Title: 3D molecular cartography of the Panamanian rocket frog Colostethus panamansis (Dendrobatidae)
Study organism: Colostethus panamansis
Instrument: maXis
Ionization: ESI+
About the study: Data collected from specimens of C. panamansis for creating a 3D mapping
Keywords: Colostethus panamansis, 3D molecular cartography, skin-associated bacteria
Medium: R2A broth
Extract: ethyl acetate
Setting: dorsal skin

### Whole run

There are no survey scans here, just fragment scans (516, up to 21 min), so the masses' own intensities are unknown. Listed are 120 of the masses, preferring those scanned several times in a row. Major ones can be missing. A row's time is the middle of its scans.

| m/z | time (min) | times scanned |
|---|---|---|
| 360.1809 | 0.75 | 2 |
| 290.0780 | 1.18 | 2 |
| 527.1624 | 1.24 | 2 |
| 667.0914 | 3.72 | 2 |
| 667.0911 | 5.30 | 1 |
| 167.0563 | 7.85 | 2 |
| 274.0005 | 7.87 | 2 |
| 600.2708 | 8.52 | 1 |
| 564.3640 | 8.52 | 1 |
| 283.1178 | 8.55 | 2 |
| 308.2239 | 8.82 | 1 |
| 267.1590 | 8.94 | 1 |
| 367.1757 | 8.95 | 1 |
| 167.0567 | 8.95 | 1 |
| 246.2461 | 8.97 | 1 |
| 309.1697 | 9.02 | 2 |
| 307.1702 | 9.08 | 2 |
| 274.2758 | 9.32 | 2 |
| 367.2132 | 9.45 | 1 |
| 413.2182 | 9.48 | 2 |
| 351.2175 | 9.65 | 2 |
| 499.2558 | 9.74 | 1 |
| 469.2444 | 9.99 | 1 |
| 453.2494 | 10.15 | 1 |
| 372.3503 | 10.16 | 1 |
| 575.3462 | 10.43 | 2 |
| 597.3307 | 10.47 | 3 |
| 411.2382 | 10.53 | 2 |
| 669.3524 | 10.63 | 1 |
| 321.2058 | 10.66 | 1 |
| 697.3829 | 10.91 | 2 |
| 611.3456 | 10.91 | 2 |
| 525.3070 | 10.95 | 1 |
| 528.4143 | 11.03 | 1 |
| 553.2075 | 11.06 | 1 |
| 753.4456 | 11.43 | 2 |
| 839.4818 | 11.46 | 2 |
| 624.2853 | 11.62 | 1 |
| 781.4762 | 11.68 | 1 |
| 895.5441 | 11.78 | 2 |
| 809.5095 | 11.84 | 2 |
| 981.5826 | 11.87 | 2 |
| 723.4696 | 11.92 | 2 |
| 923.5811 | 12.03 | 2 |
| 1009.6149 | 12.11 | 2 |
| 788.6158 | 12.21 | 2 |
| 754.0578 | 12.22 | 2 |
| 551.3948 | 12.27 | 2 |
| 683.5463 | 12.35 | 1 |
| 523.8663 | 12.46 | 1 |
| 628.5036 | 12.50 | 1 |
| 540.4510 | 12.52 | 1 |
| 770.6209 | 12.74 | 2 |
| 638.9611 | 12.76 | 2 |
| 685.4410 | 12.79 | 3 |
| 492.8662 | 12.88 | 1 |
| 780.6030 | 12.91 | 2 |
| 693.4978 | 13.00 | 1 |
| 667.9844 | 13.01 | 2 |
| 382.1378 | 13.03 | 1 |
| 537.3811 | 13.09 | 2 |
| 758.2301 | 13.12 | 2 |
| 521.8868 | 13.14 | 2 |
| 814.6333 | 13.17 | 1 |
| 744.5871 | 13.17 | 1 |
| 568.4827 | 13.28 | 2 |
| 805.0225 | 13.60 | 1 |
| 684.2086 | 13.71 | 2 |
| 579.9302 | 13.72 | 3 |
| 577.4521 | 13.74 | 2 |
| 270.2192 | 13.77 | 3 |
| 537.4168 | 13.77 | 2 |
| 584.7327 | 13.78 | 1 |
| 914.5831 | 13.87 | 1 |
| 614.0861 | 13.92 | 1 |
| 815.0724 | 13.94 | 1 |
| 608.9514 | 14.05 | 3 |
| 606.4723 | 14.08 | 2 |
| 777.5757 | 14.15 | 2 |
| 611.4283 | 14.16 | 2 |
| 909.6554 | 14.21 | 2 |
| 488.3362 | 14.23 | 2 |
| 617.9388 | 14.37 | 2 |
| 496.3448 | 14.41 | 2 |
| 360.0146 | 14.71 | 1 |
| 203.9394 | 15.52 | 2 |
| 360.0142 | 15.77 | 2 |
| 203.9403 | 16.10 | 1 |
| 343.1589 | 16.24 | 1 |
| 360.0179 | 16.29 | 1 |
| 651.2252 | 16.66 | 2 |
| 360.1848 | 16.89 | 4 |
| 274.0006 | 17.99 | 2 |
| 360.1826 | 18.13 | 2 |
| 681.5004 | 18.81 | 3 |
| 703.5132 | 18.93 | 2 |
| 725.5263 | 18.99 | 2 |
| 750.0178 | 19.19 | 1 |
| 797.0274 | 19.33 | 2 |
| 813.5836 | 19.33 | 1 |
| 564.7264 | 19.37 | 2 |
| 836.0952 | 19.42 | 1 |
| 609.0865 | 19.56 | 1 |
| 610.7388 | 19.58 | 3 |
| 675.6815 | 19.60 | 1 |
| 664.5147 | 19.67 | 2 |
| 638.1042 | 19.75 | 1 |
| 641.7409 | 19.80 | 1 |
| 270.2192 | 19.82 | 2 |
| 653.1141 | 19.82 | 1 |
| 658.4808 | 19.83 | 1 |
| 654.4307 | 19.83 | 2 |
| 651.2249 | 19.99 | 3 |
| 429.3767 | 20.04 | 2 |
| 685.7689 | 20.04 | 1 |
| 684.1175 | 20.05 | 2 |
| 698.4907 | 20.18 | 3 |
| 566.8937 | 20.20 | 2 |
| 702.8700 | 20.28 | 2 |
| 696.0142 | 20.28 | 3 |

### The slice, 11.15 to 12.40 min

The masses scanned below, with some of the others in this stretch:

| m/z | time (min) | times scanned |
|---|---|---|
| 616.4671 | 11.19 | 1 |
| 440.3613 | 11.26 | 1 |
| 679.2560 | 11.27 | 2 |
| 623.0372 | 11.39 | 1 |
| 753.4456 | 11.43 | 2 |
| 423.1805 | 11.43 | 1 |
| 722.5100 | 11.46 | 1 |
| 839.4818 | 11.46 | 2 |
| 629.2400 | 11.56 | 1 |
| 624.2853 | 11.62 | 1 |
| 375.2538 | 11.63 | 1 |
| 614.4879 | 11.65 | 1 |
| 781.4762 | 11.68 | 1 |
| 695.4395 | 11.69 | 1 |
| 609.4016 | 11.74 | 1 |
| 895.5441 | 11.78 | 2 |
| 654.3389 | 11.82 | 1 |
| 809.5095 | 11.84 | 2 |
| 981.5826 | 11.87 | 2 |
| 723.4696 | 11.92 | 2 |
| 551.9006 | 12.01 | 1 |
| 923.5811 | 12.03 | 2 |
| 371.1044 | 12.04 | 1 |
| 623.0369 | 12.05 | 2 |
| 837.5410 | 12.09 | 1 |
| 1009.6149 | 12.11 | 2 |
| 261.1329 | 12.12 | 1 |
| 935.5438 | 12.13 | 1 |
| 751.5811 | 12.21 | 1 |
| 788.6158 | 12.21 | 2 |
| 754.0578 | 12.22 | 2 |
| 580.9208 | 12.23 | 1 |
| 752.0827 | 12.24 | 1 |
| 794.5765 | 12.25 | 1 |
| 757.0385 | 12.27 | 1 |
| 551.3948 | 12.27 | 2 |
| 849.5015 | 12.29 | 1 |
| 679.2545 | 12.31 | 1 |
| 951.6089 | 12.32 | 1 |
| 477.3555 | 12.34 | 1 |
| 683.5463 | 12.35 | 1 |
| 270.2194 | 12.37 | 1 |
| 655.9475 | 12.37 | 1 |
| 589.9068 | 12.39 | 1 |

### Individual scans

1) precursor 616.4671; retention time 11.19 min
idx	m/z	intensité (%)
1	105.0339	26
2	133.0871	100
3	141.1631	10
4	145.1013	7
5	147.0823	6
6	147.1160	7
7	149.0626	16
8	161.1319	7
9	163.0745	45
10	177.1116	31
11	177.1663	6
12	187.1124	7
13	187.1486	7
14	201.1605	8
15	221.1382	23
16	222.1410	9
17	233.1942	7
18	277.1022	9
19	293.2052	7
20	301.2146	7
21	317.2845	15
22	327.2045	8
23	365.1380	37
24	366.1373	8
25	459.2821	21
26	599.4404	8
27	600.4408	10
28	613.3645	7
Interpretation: Ion formula probably C30H66NO11+.
Fragment ions: 105.0339 C7H5O+ | 133.0871 C6H13O3+ | 141.1631 C10H21+ | 145.1013 C11H13+ | 147.0823 C10H11O+ | 147.1160 C11H15+ | 161.1319 C12H17+ | 163.0745 C10H11O2+ | 177.1116 C8H17O4+ | 187.1124 C13H15O+ | 187.1486 C14H19+ | 221.1382 C10H21O5+ | 301.2146 C20H29O2+ | 317.2845 C22H37O+ | 459.2821 C20H43O11+ (loss of C10H23N) | 599.4404 C30H63O11+ (loss of NH3)
Ranked candidates for C30H62O11 [M+NH4]+: CCCCCCCCCCOCCOCCOCCOCCOCCOCCOCCOCCOCCOCCO (0.21) | CCCCCCC(CCC)OCCOCCOCCOCCOCCOCCOCCOCCOCCOCCO (0.03) | not listed (0.76)

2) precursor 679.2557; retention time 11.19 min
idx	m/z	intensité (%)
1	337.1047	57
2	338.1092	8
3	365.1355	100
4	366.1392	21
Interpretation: Candidate ion formulas, none certain: C33H43O15+ 0.21; C28H43N2O17+ 0.09; C40H39O10+ 0.09.

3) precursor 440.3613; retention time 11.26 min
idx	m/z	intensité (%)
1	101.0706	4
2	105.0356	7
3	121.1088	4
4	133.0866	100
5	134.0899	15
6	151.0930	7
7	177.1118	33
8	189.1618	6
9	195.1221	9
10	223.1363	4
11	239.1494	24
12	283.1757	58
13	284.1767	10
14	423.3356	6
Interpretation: Ion formula probably C22H50NO7+. A better scan would help confirm this.
Fragment ions: 133.0866 C6H13O3+ | 177.1118 C8H17O4+ | 189.1618 C14H21+ | 195.1221 C8H19O5+ | 239.1494 C10H23O6+ | 283.1757 C12H27O7+ (loss of C10H23N) | 423.3356 C22H47O7+ (loss of NH3)
Ranked candidates for C22H46O7 [M+NH4]+: CCCCCCCCCCOCCOCCOCCOCCOCCOCCO (0.27) | CCCCCCC(CCC)OCCOCCOCCOCCOCCOCCO (0.03) | not listed (0.70)

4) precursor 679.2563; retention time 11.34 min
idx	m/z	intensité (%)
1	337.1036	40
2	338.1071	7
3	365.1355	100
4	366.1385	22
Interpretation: Candidate ion formulas, none certain: C28H43N2O17+ 0.10.

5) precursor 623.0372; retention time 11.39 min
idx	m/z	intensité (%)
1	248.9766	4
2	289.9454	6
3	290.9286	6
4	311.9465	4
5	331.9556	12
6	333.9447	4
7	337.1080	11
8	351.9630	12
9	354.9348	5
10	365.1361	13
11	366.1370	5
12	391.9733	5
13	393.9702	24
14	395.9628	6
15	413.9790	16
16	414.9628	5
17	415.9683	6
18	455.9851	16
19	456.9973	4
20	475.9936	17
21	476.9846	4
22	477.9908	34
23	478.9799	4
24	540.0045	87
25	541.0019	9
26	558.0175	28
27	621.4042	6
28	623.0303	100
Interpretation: Likely inorganic or metal-containing ion. A better scan would help confirm this.

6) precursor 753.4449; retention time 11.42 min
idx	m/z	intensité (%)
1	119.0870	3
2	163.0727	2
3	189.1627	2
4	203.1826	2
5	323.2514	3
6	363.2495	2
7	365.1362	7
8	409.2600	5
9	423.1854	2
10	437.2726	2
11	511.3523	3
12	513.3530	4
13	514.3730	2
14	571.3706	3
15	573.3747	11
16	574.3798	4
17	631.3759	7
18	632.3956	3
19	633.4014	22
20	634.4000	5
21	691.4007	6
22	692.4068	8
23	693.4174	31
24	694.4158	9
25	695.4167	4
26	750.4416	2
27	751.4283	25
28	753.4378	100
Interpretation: Precursor loses C2H4O2 to 693.4174.

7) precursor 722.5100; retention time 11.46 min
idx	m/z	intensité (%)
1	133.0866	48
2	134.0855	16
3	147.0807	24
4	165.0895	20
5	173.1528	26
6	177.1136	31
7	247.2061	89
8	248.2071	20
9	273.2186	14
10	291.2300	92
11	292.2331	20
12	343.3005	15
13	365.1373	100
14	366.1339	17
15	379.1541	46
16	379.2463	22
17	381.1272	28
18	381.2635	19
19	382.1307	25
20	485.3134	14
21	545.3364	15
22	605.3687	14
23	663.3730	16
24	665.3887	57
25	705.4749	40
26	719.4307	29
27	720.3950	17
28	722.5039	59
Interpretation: Ion formula probably C37H72NO12+. A better scan would help confirm this.
Fragment ions: 133.0866 C6H13O3+ | 147.0807 C10H11O+ | 165.0895 C10H13O2+ | 173.1528 C10H21O2+ | 177.1136 C8H17O4+ | 247.2061 C17H27O+ | 273.2186 C19H29O+ | 291.2300 C19H31O2+ | 343.3005 C24H39O+ | 381.2635 C22H37O5+ | 705.4749 C37H69O12+ (loss of NH3) | 722.5039 precursor
Ranked candidates for C37H68O12 [M+NH4]+: CCCCCCCCCc1ccc(OCCOCCOCCOCCOCCOCCOCCOCCOCCOCCOCCO)cc1 (0.23) | not listed (0.77)

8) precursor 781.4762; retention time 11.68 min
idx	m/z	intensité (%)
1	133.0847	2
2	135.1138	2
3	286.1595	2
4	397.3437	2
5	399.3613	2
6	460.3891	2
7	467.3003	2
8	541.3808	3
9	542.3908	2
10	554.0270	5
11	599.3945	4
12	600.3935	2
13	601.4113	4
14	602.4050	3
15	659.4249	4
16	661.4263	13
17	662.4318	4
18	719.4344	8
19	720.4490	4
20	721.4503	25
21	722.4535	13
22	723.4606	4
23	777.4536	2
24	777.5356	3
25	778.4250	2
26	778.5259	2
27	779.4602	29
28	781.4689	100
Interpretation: Precursor loses C2H4O2 to 721.4503, C6H12O6 to 601.4113.

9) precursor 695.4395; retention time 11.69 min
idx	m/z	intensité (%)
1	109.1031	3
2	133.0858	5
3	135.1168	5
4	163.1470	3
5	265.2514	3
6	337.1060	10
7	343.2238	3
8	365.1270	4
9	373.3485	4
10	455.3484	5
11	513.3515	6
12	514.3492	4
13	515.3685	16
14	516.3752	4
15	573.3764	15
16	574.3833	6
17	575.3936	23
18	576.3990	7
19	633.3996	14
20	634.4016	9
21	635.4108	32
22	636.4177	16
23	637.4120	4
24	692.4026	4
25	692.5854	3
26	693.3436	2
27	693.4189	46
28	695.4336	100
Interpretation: By mass alone: 109.1031 C8H13+. Candidate ion formulas, none certain: C38H63O11+ 0.25.

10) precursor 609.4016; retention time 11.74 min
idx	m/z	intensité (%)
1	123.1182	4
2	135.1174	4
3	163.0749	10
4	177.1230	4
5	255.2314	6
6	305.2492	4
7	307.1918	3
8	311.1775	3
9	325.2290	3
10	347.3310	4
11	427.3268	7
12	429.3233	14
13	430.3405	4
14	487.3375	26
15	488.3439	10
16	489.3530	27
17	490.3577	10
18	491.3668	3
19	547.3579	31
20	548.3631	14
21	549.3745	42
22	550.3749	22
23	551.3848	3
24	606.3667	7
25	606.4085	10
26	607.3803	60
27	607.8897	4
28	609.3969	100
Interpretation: By mass alone: 135.1174 C10H15+, 123.1182 C9H15+.

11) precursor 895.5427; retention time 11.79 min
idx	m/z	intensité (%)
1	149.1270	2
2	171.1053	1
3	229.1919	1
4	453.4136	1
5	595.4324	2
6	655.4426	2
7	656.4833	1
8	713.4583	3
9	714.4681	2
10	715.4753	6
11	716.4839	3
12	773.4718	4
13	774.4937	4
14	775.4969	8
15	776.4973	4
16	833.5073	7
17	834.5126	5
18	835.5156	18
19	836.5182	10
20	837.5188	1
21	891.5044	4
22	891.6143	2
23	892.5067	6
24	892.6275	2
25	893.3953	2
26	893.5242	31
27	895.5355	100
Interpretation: Precursor loses C2H4O2 to 835.5156, C6H12O6 to 715.4753. By mass alone: 149.1270 C6H17N2O2+.

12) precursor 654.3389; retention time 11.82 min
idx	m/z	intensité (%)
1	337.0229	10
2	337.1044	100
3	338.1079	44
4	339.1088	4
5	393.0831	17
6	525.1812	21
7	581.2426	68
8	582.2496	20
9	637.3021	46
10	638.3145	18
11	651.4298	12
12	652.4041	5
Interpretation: Ion formula probably C33H54NO8P2+.
Fragment ions: 393.0831 C15H23O8P2+ | 525.1812 C25H35O8P2+ (loss of C8H19N) | 581.2426 C29H43O8P2+ (loss of C4H11N) | 637.3021 C33H51O8P2+ (loss of NH3)

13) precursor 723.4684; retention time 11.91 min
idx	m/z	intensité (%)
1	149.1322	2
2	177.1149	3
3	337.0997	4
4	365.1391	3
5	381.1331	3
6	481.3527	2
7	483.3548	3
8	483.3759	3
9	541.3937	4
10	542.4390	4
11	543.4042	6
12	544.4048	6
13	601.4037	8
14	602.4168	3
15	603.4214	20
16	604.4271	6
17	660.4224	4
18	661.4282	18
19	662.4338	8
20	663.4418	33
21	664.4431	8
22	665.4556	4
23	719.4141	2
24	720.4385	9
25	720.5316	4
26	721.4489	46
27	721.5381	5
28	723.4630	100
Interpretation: Precursor loses C2H4O2 to 663.4418, C6H12O6 to 543.4042.

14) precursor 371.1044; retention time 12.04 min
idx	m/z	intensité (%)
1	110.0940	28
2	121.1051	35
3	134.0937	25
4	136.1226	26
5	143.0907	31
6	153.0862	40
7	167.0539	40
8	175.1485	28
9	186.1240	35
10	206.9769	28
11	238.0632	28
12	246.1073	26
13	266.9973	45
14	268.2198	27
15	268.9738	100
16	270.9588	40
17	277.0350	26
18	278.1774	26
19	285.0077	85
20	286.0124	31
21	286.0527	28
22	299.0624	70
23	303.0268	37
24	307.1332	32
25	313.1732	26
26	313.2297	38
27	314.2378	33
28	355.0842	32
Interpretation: Likely siloxane background ion. A better scan would help confirm this.

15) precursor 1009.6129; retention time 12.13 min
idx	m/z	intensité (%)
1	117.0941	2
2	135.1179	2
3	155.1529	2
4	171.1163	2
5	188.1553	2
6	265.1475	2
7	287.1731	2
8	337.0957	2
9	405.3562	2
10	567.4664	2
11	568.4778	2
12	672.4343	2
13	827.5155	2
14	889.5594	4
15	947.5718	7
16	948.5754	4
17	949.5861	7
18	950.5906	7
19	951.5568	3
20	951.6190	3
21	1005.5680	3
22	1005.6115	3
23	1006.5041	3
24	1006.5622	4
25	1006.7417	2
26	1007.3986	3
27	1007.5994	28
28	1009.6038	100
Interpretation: Precursor loses C2H4O2 to 949.5861. By mass alone: 155.1529 C9H19N2+, 135.1179 C10H15+.

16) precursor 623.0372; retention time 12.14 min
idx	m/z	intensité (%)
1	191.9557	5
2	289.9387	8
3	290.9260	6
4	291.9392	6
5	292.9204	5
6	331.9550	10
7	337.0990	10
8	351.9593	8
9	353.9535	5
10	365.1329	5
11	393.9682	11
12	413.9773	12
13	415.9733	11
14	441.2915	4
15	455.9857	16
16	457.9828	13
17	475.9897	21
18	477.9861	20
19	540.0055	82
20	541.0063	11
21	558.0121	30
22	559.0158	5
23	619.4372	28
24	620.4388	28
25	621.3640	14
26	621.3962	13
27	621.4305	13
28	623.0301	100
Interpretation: Likely inorganic or metal-containing ion. A better scan would help confirm this.

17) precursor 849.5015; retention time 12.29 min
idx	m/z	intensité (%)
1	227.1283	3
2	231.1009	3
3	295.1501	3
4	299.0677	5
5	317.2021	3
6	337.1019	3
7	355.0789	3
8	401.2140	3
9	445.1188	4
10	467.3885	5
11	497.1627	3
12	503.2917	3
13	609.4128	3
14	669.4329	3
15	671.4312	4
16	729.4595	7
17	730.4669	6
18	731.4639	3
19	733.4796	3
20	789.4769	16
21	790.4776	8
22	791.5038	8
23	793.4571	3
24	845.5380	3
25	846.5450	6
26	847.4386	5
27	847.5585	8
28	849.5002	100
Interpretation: Precursor loses C2H4O2 to 789.4769, C6H12O6 to 669.4329.

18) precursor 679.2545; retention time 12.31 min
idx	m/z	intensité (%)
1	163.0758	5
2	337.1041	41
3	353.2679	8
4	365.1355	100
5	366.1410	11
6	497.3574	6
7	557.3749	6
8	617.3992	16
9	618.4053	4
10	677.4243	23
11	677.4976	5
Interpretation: Candidate ion formulas, none certain: C40H39O10+ 0.15.

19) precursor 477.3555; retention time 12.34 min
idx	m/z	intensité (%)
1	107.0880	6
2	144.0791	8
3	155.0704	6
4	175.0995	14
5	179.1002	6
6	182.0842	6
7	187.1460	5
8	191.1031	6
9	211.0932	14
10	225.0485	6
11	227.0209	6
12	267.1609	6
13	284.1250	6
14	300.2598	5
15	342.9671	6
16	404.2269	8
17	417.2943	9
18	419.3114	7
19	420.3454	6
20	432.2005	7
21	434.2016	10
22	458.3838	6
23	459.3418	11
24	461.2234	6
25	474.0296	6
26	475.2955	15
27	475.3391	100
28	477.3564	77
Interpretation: Precursor loses H2O to 459.3418. Candidate ion formulas, none certain: C24H49N2O7+ 0.23.

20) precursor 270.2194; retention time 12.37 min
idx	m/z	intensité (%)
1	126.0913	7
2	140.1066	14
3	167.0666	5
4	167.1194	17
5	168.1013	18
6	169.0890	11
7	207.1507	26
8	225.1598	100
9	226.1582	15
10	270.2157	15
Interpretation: Ion formula probably C14H28N3O2+.
Fragment ions: 126.0913 C7H12NO+ (loss of C7H16N2O) | 140.1066 C8H14NO+ (loss of C6H14N2O) | 167.1194 C9H15N2O+ (loss of C5H13NO) | 168.1013 C9H14NO2+ (loss of C5H14N2) | 207.1507 C12H19N2O+ | 225.1598 C12H21N2O2+ (loss of C2H7N) | 270.2157 precursor

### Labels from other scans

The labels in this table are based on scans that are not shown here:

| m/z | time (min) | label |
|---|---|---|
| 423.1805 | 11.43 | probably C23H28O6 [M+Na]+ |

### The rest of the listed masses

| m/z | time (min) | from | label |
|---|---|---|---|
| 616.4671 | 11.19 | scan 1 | tentatively C30H66NO11+ |
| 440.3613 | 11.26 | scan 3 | tentatively C22H50NO7+ |
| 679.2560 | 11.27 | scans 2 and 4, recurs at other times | unknown (perhaps background, or a peak's tail) |
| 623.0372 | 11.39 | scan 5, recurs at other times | probably an inorganic or metal-containing ion (perhaps background, or a peak's tail) |
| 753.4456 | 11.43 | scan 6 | unknown |
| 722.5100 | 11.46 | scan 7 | tentatively C37H72NO12+ |
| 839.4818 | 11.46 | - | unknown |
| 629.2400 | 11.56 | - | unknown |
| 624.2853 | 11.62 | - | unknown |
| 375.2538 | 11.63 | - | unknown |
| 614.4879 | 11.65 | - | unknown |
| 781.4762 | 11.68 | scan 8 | unknown |
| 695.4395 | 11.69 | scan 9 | unknown |
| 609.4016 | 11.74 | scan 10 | unknown |
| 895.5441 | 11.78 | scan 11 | unknown |
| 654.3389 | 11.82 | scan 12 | tentatively C33H54NO8P2+ |
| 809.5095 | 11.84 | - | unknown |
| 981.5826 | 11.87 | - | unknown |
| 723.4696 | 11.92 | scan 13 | unknown |
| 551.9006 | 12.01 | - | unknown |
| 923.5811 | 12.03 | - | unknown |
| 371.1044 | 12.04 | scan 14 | probably a siloxane background ion |
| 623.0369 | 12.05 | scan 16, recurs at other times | probably an inorganic or metal-containing ion (perhaps background, or a peak's tail) |
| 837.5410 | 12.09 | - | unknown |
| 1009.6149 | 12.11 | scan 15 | unknown |
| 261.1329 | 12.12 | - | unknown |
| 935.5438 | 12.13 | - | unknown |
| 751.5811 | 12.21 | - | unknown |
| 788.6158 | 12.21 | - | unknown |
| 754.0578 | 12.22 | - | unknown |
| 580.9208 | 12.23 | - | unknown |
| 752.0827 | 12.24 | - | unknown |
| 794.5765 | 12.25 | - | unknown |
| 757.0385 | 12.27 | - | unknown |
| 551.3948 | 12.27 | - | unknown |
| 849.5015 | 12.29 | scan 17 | unknown |
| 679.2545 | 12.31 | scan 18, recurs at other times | unknown (perhaps background, or a peak's tail) |
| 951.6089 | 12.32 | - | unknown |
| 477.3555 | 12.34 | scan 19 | unknown |
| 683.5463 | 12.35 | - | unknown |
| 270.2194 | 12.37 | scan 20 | tentatively C14H28N3O2+ |
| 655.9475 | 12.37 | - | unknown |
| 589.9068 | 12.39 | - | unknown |